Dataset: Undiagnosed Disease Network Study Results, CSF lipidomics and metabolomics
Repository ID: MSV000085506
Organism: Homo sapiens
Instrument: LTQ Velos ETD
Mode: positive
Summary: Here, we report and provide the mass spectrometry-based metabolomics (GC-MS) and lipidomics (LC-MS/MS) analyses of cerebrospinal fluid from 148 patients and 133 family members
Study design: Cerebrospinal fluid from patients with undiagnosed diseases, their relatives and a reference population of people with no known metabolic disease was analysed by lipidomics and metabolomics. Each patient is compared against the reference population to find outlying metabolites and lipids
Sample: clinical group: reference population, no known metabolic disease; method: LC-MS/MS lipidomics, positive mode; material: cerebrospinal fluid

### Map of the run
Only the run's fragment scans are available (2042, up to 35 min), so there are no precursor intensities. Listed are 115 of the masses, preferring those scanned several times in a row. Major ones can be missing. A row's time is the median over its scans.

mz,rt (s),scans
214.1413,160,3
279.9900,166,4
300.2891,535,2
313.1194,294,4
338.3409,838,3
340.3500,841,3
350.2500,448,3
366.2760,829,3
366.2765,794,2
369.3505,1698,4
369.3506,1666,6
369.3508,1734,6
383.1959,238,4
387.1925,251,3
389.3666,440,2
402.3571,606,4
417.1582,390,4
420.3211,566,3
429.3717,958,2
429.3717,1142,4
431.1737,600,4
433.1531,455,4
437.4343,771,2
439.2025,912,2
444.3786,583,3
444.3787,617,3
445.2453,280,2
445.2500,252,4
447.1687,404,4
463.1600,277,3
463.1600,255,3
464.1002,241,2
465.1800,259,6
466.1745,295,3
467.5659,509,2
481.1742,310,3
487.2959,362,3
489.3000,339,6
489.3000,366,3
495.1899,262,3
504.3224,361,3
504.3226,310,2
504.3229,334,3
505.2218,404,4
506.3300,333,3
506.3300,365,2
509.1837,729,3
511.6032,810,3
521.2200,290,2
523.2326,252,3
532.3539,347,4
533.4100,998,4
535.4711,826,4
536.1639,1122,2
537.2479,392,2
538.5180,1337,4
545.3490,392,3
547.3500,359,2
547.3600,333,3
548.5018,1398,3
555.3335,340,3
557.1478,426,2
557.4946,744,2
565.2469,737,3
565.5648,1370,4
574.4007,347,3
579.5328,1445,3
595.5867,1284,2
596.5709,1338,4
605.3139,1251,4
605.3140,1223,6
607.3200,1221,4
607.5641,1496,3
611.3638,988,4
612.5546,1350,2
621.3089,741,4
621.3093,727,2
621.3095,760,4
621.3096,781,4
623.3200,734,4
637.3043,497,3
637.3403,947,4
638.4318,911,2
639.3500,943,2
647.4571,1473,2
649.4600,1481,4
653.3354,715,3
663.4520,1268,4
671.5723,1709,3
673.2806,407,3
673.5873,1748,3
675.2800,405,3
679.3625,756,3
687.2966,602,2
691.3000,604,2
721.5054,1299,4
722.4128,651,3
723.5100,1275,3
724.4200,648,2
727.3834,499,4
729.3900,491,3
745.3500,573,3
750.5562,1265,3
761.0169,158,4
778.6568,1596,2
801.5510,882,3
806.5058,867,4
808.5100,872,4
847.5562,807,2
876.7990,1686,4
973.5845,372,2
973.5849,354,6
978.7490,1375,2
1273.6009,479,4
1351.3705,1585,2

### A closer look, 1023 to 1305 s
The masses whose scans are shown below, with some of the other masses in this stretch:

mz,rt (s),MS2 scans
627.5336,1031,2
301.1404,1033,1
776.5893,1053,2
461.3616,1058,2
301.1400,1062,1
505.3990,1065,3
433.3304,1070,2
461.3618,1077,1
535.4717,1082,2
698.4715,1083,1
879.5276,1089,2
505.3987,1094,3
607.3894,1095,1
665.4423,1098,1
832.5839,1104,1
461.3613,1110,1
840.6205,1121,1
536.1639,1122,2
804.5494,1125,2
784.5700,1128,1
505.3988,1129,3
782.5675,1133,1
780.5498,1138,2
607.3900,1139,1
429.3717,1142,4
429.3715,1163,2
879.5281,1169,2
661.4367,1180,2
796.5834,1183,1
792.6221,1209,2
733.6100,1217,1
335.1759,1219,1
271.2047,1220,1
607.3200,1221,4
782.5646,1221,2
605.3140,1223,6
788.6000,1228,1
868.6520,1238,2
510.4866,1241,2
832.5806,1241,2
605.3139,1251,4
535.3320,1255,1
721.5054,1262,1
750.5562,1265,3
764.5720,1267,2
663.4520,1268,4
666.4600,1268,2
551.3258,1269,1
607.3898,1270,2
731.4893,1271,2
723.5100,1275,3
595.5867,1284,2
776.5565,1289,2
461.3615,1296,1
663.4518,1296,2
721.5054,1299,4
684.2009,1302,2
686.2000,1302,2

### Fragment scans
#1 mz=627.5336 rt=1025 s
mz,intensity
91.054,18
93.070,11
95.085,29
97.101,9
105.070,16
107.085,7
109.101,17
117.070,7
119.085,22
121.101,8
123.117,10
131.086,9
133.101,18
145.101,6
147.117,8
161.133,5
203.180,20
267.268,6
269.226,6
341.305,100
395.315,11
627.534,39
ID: Tentative composition C41H71O4+.
Annotated peaks:
- 627.534: C41H71O4+ precursor
- 395.315: C24H43O4+
- 341.305: C21H41O3+
- 269.226: C20H29+
- 267.268: C18H35O+
- 203.180: C15H23+
- 161.133: C12H17+
- 147.117: C11H15+
- 145.101: C11H13+
- 133.101: C10H13+
- 131.086: C10H11+
- 123.117: C9H15+
- 121.101: C9H13+
- 119.085: C9H11+
- 117.070: C9H9+
- 109.101: C8H13+
- 107.085: C8H11+
- 105.070: C8H9+
- 97.101: C7H13+
- 95.085: C7H11+
- 93.070: C7H9+
- 91.054: C7H7+

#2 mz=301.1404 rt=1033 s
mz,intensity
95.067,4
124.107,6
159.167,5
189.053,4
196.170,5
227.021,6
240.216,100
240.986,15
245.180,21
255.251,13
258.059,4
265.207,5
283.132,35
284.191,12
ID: Composition C16H22NaO4+; not identified further. Another ion of the same compound would help confirm this.

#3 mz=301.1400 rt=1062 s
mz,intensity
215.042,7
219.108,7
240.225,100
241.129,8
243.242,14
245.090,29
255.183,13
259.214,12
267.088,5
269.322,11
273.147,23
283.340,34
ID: Tentative composition C16H22NaO4+. This scan alone may not settle the call.

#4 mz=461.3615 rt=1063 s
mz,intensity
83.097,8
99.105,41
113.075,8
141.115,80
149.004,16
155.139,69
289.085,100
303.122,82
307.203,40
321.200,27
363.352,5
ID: Composition C29H49O4+; not identified further. This scan alone may not settle the call. Much of the strong signal is not assigned to this ion.

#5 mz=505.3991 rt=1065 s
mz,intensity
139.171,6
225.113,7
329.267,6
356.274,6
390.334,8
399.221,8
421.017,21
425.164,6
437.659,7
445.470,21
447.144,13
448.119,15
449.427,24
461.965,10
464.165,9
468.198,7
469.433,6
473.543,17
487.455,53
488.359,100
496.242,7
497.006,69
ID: Tentative composition C30H53N2O4+. This scan alone may not settle the call.

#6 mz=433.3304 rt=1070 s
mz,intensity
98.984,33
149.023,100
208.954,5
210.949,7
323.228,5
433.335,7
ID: Tentative composition C27H45O4+. Confidence 0.58.
Structure candidates for C27H44O4 [M+H]+, most likely first:
- 0.16 2-O-decyl 1-O-nonyl benzene-1,2-dicarboxylate, CCCCCCCCCCOC(=O)c1ccccc1C(=O)OCCCCCCCCC
- 0.84 not listed
Annotated peaks:
- 433.335: C27H45O4+ precursor
- 149.023: C8H5O3+

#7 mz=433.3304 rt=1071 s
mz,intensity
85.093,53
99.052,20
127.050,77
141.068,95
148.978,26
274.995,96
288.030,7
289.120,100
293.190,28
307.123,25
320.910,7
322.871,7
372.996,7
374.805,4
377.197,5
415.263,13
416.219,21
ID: Tentative composition C27H45O4+. This scan alone may not settle the call. Much of the strong signal is not assigned to this ion.

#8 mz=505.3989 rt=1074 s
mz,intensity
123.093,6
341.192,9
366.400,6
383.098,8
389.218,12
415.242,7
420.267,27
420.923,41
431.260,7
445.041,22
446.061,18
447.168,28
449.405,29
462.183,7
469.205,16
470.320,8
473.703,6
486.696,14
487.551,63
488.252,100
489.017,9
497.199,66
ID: Tentative composition C30H53N2O4+. This scan alone may not settle the call. Much of the strong signal is not assigned to this ion.

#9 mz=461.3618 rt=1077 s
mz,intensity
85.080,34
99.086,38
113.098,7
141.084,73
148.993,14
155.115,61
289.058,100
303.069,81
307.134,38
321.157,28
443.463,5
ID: Composition C29H49O4+; not identified further. This scan alone may not settle the call. Much of the strong signal is not assigned to this ion.

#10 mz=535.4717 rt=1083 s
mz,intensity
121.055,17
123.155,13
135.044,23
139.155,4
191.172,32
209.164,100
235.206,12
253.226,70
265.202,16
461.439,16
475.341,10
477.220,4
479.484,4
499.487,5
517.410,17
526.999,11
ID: Composition C34H63O4+; not identified further. This scan alone may not settle the call.

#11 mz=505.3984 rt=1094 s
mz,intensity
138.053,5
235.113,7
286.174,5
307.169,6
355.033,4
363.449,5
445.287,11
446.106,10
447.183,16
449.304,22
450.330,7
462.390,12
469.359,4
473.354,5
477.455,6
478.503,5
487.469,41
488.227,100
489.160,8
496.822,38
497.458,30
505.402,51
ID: Tentative composition C30H53N2O4+. This scan alone may not settle the call. Much of the strong signal is not assigned to this ion.

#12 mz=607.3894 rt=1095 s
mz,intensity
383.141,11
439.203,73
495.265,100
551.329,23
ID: Ion C38H56O4P+, likely [M+H]+ of C38H55O4P; structure open. Confidence 0.88.
Structure candidates for C38H55O4P [M+H]+, most likely first:
- 0.16 CC(C)(C)c1ccc(OP(=O)(Oc2ccc(C(C)(C)C)cc2C(C)(C)C)Oc2ccc(C(C)(C)C)cc2C(C)(C)C)cc1 (in silico)
- 0.04 (2-tert-butylphenyl) bis(2,4-ditert-butylphenyl) phosphate, CC(C)(C)c1ccc(OP(=O)(Oc2ccccc2C(C)(C)C)Oc2ccc(C(C)(C)C)cc2C(C)(C)C)c(C(C)(C)C)c1
- 0.80 not listed
Annotated peaks:
- 551.329: C34H48O4P+ (C4H8 lost)
- 495.265: C30H40O4P+
- 439.203: C26H32O4P+
- 383.141: C22H24O4P+

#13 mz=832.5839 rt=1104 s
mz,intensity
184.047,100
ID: Tentative composition C48H83NO8P+. This scan alone may not settle the call. Much of the strong signal is not assigned to this ion.

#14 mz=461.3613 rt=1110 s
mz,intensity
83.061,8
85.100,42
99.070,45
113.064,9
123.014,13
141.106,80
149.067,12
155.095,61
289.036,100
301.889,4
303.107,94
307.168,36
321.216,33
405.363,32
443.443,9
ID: Tentative composition C29H49O4+. This scan alone may not settle the call. Much of the strong signal is not assigned to this ion.

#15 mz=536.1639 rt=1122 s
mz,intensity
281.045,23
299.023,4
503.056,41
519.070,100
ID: Reads as siloxane background ion. This scan alone may not settle the call. Confidence 0.93.

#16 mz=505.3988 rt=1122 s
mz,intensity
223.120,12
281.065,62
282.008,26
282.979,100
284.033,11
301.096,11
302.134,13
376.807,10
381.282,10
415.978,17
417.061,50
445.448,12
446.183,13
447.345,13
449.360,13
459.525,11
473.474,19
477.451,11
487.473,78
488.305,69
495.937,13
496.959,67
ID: Tentative composition C30H53N2O4+. This scan alone may not settle the call. Much of the strong signal is not assigned to this ion.

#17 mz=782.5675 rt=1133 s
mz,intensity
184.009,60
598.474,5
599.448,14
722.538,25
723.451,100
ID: Tentative composition C44H81NO8P+. This scan alone may not settle the call. Much of the strong signal is not assigned to this ion.

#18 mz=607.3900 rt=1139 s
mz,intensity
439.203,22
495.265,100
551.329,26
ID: Ion C38H56O4P+, likely [M+H]+ of C38H55O4P; structure open. Confidence 0.88.
Structure candidates for C38H55O4P [M+H]+, most likely first:
- 0.16 CC(C)(C)c1ccc(OP(=O)(Oc2ccc(C(C)(C)C)cc2C(C)(C)C)Oc2ccc(C(C)(C)C)cc2C(C)(C)C)cc1 (in silico)
- 0.04 (2-tert-butylphenyl) bis(2,4-ditert-butylphenyl) phosphate, CC(C)(C)c1ccc(OP(=O)(Oc2ccccc2C(C)(C)C)Oc2ccc(C(C)(C)C)cc2C(C)(C)C)c(C(C)(C)C)c1
- 0.80 not listed
Annotated peaks:
- 551.329: C34H48O4P+ (C4H8 lost)
- 495.265: C30H40O4P+
- 439.203: C26H32O4P+

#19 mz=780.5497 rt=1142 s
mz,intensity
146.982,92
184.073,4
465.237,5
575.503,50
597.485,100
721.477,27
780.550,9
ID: Ion C42H80NNaO8P+, likely [M+Na]+ of C42H80NO8P; structure open. Confidence 0.83. Class: Glycerophospholipids.
Annotated peaks:
- 780.550: C42H80NNaO8P+ precursor
- 721.477: C39H71NaO8P+ (C3H9N lost)
- 465.237: C23H39NaO6P+
- 146.982: C2H5NaO4P+

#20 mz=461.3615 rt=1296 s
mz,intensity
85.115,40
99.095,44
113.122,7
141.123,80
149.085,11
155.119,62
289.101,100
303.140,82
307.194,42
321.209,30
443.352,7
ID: Composition C29H49O4+; not identified further. This scan alone may not settle the call. Much of the strong signal is not assigned to this ion.

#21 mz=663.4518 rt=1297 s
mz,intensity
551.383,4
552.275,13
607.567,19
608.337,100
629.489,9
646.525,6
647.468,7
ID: Composition C42H64O4P+; not identified further. This scan alone may not settle the call. Much of the strong signal is not assigned to this ion.

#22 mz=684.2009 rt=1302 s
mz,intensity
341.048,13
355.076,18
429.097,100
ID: Reads as siloxane background ion. This scan alone may not settle the call. Confidence 0.93.

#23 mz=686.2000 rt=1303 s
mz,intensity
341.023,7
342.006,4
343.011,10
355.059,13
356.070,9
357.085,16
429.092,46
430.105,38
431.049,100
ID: Reads as siloxane background ion. This scan alone may not settle the call. Confidence 0.93.

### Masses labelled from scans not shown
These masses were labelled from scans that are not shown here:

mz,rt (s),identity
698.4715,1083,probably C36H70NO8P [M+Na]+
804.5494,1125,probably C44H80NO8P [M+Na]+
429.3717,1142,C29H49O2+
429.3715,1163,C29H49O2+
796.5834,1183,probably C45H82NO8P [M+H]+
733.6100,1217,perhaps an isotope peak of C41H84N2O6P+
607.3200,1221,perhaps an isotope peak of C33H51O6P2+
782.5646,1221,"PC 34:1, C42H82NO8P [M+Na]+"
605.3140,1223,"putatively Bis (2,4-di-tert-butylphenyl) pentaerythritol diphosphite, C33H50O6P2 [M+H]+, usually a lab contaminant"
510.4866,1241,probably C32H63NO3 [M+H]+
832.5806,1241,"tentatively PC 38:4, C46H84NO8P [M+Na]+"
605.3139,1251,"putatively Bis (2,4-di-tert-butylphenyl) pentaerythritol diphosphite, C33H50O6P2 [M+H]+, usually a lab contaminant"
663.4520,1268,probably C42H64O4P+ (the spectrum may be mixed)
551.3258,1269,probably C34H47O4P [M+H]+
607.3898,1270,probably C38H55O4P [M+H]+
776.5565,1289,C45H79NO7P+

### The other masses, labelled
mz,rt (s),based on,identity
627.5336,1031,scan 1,tentatively C41H71O4+
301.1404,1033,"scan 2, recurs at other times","probably C16H22NaO4+ (perhaps background, or a peak's tail)"
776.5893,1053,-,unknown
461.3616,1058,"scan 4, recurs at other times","probably C29H49O4+ (the spectrum may be mixed) (perhaps background, or a peak's tail)"
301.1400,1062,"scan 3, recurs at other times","tentatively C16H22NaO4+ (perhaps background, or a peak's tail)"
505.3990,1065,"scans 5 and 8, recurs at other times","tentatively C30H53N2O4+ (perhaps background, or a peak's tail)"
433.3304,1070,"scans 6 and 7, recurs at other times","tentatively C27H45O4+ (perhaps background, or a peak's tail)"
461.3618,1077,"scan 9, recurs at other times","probably C29H49O4+ (the spectrum may be mixed) (perhaps background, or a peak's tail)"
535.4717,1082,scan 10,probably C34H63O4+
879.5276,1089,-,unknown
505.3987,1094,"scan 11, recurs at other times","tentatively C30H53N2O4+ (the spectrum may be mixed) (perhaps background, or a peak's tail)"
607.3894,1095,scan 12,probably C38H55O4P [M+H]+
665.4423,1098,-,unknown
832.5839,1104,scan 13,tentatively C48H83NO8P+ (the spectrum may be mixed)
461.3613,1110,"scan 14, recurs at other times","tentatively C29H49O4+ (the spectrum may be mixed) (perhaps background, or a peak's tail)"
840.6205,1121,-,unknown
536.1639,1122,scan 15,probably a siloxane background ion
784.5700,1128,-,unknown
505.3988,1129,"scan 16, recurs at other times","tentatively C30H53N2O4+ (the spectrum may be mixed) (perhaps background, or a peak's tail)"
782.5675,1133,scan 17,tentatively C44H81NO8P+ (the spectrum may be mixed)
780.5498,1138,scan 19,probably C42H80NO8P [M+Na]+
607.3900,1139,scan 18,probably C38H55O4P [M+H]+
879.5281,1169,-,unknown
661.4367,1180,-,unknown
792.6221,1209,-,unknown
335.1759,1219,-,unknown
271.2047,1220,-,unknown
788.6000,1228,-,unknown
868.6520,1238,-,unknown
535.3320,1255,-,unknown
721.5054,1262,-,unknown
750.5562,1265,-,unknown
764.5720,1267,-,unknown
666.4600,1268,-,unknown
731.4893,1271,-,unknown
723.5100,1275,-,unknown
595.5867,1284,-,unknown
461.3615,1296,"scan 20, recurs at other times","probably C29H49O4+ (the spectrum may be mixed) (perhaps background, or a peak's tail)"
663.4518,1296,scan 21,probably C42H64O4P+ (the spectrum may be mixed)
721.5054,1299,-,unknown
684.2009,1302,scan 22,probably a siloxane background ion
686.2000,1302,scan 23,probably a siloxane background ion